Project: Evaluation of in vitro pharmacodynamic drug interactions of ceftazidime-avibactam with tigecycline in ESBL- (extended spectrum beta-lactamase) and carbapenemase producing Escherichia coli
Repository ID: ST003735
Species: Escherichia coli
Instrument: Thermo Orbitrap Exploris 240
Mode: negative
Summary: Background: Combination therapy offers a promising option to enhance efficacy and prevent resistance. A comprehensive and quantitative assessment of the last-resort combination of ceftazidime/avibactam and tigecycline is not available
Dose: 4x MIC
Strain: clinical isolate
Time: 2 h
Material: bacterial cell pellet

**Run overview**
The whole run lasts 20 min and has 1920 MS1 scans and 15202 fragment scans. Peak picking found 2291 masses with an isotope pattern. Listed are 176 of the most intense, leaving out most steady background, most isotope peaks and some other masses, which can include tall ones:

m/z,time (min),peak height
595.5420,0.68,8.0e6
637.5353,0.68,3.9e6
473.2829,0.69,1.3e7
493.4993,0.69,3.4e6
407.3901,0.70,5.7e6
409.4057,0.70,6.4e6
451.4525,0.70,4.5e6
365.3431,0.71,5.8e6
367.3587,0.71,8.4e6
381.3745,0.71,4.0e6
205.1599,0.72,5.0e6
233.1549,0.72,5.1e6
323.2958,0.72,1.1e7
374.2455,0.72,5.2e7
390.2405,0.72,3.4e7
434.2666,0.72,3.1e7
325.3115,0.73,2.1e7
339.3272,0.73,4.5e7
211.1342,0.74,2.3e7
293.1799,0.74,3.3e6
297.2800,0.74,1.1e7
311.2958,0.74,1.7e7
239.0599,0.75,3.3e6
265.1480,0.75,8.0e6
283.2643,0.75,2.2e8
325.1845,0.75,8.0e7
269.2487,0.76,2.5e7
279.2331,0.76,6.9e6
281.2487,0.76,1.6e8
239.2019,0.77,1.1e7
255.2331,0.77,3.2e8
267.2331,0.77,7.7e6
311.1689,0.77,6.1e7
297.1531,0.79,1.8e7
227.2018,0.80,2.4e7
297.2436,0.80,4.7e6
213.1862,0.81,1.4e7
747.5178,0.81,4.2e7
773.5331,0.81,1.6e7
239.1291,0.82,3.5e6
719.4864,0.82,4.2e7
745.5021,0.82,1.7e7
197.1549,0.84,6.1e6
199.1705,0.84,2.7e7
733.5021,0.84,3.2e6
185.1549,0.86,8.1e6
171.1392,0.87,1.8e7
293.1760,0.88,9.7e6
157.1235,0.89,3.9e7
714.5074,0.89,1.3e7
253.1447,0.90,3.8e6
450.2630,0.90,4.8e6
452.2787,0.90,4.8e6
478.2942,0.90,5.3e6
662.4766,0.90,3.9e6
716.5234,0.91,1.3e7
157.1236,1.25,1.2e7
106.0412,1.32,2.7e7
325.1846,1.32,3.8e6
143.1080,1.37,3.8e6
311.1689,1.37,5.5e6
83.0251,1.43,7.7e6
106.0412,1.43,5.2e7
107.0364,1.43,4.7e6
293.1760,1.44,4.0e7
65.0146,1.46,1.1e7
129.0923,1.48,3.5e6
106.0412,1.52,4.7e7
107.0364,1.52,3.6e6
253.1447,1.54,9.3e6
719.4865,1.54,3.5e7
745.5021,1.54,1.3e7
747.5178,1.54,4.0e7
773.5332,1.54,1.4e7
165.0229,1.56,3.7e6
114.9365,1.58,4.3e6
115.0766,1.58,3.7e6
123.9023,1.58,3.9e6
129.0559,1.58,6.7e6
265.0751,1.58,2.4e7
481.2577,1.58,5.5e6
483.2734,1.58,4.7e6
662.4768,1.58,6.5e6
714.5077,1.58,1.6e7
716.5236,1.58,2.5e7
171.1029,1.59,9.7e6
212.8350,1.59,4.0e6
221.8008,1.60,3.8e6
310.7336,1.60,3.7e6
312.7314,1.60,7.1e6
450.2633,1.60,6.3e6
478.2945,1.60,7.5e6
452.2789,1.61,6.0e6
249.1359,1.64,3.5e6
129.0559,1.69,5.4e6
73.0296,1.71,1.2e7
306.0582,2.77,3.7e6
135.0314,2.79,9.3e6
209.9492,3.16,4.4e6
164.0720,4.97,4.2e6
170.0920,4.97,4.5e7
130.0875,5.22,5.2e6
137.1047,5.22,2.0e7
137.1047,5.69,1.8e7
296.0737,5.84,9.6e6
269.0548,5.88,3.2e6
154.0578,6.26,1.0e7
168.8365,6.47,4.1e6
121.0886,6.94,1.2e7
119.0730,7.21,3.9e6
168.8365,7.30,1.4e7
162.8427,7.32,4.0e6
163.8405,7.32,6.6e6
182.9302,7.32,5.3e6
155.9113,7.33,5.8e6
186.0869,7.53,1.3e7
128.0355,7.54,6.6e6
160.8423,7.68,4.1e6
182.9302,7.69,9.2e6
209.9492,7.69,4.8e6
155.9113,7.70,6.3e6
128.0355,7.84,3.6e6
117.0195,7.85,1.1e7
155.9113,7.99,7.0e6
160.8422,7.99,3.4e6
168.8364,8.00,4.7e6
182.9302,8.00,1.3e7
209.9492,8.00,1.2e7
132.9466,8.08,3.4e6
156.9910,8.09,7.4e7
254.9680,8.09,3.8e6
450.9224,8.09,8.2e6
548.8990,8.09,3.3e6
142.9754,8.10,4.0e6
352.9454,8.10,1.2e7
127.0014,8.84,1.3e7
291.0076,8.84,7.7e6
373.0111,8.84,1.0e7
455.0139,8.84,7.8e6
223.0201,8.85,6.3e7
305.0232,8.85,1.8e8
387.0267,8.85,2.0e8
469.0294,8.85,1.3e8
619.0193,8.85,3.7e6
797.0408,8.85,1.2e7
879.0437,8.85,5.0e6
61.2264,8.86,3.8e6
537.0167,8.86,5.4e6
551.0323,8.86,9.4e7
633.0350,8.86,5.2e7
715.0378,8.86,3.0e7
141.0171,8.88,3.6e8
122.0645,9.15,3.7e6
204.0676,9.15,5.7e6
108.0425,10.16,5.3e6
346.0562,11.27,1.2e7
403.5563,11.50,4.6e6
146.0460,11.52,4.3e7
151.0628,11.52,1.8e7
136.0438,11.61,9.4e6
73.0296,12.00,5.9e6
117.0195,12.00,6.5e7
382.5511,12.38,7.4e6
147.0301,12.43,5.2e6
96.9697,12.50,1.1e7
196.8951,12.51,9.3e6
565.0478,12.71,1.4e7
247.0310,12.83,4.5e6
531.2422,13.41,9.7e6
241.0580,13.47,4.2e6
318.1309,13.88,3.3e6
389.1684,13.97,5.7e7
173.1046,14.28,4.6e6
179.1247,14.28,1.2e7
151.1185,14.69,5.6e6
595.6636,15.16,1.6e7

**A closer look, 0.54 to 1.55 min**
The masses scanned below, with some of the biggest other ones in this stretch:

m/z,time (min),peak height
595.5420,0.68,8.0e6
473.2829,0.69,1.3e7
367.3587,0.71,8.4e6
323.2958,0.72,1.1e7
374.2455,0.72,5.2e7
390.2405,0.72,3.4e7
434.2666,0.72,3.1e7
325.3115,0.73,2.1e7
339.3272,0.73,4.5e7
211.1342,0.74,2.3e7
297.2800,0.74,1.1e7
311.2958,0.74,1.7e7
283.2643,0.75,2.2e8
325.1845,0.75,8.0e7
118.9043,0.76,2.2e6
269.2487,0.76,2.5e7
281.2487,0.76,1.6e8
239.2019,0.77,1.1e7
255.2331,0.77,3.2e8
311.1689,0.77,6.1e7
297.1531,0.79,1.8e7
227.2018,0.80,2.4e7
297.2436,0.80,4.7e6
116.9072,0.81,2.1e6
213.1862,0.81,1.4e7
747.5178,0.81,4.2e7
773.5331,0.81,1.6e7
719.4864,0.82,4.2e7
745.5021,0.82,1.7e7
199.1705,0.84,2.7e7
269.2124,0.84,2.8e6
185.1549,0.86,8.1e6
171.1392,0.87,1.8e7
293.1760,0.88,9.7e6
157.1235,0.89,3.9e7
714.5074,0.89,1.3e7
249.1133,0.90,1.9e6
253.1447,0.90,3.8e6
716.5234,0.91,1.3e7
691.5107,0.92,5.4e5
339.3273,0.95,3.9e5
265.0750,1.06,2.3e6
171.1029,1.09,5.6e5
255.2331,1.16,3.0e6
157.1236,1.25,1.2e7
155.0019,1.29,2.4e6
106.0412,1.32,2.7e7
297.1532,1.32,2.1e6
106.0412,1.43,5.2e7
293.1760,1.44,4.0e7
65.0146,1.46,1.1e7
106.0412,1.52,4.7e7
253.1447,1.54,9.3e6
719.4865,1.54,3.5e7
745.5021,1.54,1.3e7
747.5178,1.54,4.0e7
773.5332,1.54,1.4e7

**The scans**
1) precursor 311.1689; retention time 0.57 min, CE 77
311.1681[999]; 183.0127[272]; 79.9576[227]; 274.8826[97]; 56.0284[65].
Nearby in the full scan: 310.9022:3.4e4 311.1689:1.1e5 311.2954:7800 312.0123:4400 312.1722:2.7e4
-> Likely C11-LAS, CCCCCCC(CCCC)c1ccc(S(=O)(=O)O)cc1 or a close isomer (C17H28O3S, [M-H]-). Likely class: Benzene and substituted derivatives.
Chance of each structure for C17H28O3S [M-H]-:
  C11-LAS, CCCCCCC(CCCC)c1ccc(S(=O)(=O)O)cc1 9%
  4-undecylbenzenesulfonic acid, CCCCCCCCCCCc1ccc(S(=O)(=O)O)cc1 5%
  4-undecan-3-ylbenzenesulfonic acid, CCCCCCCCC(CC)c1ccc(S(=O)(=O)O)cc1 5%
  something else 81%
Annotated peaks:
  m/z 311.1681 C17H27O3S- (precursor)
  m/z 183.0127 C8H7O3S- loss of C9H20

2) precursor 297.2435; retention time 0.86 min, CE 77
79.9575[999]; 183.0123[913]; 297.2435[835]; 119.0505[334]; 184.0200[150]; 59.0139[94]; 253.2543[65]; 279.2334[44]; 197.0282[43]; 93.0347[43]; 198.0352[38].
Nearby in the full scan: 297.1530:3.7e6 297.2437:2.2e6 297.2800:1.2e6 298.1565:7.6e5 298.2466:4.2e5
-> Likely formula C18H34O3 ([M-H]-, ion C18H33O3-). The spectrum may be mixed.

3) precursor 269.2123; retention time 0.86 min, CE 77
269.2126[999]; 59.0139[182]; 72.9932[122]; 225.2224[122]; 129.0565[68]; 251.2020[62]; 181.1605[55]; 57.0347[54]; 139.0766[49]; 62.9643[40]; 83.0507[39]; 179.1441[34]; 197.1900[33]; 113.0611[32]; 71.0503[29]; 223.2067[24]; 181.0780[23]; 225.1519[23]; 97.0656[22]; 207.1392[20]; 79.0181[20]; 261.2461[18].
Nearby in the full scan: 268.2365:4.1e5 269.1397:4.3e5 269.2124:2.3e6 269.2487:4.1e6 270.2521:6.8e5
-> Tentative composition C16H29O3-. Possibly formed in the source. The spectrum may be mixed.
Annotated peaks:
  m/z 269.2126 C16H29O3- (precursor)
  m/z 251.2020 C16H27O2- loss of H2O
  m/z 225.2224 C15H29O- loss of CO2
  m/z 223.2067 C15H27O- loss of CH2O2
  m/z 207.1392 C13H19O2-
  m/z 181.1605 C12H21O- loss of C4H8O2
  m/z 179.1441 C12H19O- loss of C4H10O2
  m/z 139.0766 C8H11O2- loss of C8H18O
  m/z 129.0565 C6H9O3- loss of C10H20
  m/z 113.0611 C6H9O2- loss of C10H20O
  m/z 97.0656 C6H9O- loss of C10H20O2
  m/z 83.0507 C5H7O- loss of C11H22O2
  m/z 79.0181 C5H3O-
  m/z 72.9932 C2HO3- loss of C14H28
  m/z 71.0503 C4H7O- loss of C12H22O2
  m/z 59.0139 C2H3O2-
  m/z 57.0347 C3H5O-

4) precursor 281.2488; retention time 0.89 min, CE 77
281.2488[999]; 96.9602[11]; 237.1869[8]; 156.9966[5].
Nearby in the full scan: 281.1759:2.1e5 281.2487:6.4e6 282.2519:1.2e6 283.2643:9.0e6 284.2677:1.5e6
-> Ion formula C18H33O2-; adduct and structure open. Possibly formed in the source.

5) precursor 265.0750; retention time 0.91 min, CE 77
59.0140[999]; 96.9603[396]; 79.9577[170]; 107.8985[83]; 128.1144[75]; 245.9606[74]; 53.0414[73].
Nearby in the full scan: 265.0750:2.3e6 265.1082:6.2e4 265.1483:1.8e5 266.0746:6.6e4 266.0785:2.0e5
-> Tentative composition C10H17O6S-. A better scan would help confirm this.
Annotated peaks:
  m/z 96.9603 HO4S- loss of C10H16O2
  m/z 59.0140 C2H3O2-

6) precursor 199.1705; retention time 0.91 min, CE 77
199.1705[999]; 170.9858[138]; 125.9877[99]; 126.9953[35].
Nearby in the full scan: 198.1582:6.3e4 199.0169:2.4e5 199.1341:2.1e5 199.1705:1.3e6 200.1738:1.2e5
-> Ion formula C12H23O2-; adduct and structure open.

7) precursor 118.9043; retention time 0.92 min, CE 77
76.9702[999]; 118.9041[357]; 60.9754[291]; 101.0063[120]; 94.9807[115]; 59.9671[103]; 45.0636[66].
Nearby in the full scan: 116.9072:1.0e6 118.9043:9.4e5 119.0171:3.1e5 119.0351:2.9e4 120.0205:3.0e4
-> Likely inorganic or metal-containing ion.

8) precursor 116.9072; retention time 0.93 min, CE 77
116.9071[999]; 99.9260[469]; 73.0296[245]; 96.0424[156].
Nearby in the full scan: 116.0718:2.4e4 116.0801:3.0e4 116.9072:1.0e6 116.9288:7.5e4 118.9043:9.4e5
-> Tentative composition CCl3-.

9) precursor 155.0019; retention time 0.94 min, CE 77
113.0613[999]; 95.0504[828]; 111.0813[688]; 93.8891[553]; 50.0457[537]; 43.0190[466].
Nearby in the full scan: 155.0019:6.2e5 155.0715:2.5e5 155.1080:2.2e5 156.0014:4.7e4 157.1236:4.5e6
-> Tentative composition C3H7O5S-. A better scan would help confirm this. Some main peaks are unassigned, so the spectrum may be mixed.

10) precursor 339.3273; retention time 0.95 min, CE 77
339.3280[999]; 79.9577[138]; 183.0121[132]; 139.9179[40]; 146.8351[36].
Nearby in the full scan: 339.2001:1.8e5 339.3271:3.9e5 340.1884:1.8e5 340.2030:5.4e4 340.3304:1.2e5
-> Ion formula C22H43O2-; adduct and structure open.

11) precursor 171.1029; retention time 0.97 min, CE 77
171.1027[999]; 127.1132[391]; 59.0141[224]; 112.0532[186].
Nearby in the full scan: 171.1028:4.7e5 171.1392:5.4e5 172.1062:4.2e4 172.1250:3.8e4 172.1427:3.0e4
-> Likely formula C9H16O3 ([M-H]-, ion C9H15O3-). The spectrum may be mixed.
Annotated peaks:
  m/z 171.1027 C9H15O3- (precursor)
  m/z 127.1132 C8H15O- loss of CO2
  m/z 59.0141 C2H3O2- loss of C7H12O

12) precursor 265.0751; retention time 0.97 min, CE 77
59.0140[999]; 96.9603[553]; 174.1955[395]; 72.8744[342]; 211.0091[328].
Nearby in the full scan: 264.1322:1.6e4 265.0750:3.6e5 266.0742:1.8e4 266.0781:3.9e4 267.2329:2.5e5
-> Ion formula C10H17O6S-; adduct and structure open. A better scan would help confirm this.
Annotated peaks:
  m/z 96.9603 HO4S- loss of C10H16O2
  m/z 59.0140 C2H3O2-

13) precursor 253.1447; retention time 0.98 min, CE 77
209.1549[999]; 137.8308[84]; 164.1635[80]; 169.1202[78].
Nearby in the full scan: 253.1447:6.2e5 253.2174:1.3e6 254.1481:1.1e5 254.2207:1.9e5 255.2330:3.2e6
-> Likely formula C14H22O4 ([M-H]-, ion C14H21O4-). The spectrum may be mixed.
Chance of each structure for C14H22O4 [M-H]-:
  C=C1C(=O)OC(CCCCCCCC)C1C(=O)O 36%
  4-methyl-2-octyl-5-oxo-2H-furan-3-carboxylic acid, CCCCCCCCC1OC(=O)C(C)=C1C(=O)O 4%
  something else 60%
Annotated peaks:
  m/z 209.1549 C13H21O2- loss of CO2

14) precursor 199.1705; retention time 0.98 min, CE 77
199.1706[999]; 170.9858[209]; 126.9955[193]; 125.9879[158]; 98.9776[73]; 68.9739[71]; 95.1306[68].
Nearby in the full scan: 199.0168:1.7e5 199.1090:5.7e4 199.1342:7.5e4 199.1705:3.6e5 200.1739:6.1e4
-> Ion formula C12H23O2-; adduct and structure open.

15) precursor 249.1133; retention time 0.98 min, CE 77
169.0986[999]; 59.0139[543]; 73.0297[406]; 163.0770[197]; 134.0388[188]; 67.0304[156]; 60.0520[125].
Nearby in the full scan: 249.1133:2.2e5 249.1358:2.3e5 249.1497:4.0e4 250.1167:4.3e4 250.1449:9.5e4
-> Tentative composition C14H17O4-. Some main peaks are unassigned, so the spectrum may be mixed. The spectrum may be mixed.

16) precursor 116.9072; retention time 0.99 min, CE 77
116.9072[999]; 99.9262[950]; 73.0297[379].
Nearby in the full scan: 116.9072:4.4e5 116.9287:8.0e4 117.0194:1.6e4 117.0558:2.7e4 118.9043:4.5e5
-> Ion formula CCl3-; adduct and structure open.

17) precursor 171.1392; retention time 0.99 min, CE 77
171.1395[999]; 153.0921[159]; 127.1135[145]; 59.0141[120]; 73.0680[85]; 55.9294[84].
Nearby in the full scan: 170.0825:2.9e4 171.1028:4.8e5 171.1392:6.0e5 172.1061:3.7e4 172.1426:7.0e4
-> Likely formula C10H20O2 ([M-H]-, ion C10H19O2-).

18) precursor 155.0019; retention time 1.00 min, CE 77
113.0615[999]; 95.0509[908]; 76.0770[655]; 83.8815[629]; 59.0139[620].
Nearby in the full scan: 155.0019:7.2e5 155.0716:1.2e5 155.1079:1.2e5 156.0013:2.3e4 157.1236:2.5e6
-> Tentative composition C3H7O5S-. A better scan would help confirm this.

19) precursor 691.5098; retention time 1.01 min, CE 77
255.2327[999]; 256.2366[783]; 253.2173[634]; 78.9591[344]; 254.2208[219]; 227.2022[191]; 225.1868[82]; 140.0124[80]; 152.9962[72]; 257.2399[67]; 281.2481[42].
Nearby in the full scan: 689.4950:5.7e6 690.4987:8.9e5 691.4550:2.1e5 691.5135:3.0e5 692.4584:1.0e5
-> Probably PE 32:0, C37H74NO8P, as [M-H]-. What was isolated is the M+1 isotope of that ion.

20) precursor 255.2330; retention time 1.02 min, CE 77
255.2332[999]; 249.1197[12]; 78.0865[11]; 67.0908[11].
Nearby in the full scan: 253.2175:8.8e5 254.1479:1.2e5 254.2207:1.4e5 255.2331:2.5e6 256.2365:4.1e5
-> Ion formula C16H31O2-; adduct and structure open. Possibly formed in the source.

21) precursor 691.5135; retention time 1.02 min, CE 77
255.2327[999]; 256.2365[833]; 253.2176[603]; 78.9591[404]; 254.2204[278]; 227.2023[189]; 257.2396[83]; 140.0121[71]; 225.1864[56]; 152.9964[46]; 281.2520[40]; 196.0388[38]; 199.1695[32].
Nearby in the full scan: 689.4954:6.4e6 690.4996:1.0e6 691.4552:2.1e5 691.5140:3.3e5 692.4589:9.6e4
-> Probably PE 32:0, C37H74NO8P, as [M-H]-. What was isolated is the M+1 isotope of that ion.

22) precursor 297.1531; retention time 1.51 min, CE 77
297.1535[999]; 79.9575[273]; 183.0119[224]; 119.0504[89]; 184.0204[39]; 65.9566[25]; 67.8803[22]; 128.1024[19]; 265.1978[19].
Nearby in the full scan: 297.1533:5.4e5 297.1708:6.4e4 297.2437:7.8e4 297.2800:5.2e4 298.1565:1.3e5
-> [M-H]- of C16H26O3S; a weak lead is 4-decan-3-ylbenzenesulfonic acid, CCCCCCCC(CC)c1ccc(S(=O)(=O)O)cc1 or something close to it.
Chance of each structure for C16H26O3S [M-H]-:
  4-decan-3-ylbenzenesulfonic acid, CCCCCCCC(CC)c1ccc(S(=O)(=O)O)cc1 26%
  4-decan-5-ylbenzenesulfonic acid, CCCCCC(CCCC)c1ccc(S(=O)(=O)O)cc1 13%
  C10-LAS, CCCCCCC(CCC)c1ccc(S(=O)(=O)O)cc1 10%
  4-decan-2-ylbenzenesulfonic acid, CCCCCCCCC(C)c1ccc(S(=O)(=O)O)cc1 9%
  something else 42%
Annotated peaks:
  m/z 297.1535 C16H25O3S- (precursor)
  m/z 184.0204 C8H8O3S-•
  m/z 183.0119 C8H7O3S- loss of C8H18
  m/z 119.0504 C8H7O- loss of C8H18O2S

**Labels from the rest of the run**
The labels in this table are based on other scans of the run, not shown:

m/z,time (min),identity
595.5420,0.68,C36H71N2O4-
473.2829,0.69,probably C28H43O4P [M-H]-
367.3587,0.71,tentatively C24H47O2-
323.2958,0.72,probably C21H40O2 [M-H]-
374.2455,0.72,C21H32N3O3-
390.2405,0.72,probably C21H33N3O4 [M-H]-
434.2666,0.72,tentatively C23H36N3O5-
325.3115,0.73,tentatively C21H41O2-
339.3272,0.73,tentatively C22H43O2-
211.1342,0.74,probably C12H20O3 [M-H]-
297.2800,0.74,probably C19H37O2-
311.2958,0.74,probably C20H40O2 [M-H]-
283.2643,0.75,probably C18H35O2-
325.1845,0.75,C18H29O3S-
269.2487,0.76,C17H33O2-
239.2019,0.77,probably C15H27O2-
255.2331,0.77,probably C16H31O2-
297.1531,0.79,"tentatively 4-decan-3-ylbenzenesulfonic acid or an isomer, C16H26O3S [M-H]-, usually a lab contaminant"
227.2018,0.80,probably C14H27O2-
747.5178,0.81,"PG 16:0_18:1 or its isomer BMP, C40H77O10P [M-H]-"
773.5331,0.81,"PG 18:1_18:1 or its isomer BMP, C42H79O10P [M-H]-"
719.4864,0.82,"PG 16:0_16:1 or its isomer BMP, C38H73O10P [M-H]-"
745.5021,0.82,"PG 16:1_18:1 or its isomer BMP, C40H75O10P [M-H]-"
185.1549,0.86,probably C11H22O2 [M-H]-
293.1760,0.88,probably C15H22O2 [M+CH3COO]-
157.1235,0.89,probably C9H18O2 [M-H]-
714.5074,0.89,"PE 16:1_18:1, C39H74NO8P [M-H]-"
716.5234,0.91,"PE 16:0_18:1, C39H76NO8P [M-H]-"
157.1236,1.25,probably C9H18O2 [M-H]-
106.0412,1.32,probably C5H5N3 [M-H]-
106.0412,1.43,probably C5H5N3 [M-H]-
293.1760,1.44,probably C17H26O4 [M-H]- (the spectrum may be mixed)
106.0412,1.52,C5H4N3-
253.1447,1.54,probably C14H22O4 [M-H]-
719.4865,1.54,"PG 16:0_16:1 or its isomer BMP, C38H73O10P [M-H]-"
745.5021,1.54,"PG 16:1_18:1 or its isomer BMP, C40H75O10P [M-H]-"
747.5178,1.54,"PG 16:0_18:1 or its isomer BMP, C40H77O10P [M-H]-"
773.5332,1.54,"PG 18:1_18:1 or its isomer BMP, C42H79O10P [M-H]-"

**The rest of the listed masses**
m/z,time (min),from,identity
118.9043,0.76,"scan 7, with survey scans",probably an isotope peak of 116.9072
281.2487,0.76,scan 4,probably C18H33O2-
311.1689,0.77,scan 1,"likely C11-LAS or an isomer, C17H28O3S [M-H]-, usually a lab contaminant"
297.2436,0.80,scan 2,probably C18H34O3 [M-H]- (the spectrum may be mixed)
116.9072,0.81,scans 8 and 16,tentatively CCl3-
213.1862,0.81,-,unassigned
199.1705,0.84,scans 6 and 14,probably C12H23O2-
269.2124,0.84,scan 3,tentatively C16H29O3- (the spectrum may be mixed)
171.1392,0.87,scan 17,probably C10H20O2 [M-H]-
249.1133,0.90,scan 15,tentatively C14H17O4- (the spectrum may be mixed)
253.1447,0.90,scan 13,probably C14H22O4 [M-H]- (the spectrum may be mixed)
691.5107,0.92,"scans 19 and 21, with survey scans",probably an isotope peak of 688.4918
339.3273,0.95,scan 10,probably C22H43O2-
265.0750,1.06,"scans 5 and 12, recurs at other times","tentatively C10H17O6S- (perhaps background, or a peak's tail)"
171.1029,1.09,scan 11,probably C9H16O3 [M-H]- (the spectrum may be mixed)
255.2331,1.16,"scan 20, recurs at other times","probably C16H31O2- (perhaps background, or a peak's tail)"
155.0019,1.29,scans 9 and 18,tentatively C3H7O5S- (the spectrum may be mixed)
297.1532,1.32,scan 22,"tentatively 4-decan-3-ylbenzenesulfonic acid or an isomer, C16H26O3S [M-H]-, usually a lab contaminant"
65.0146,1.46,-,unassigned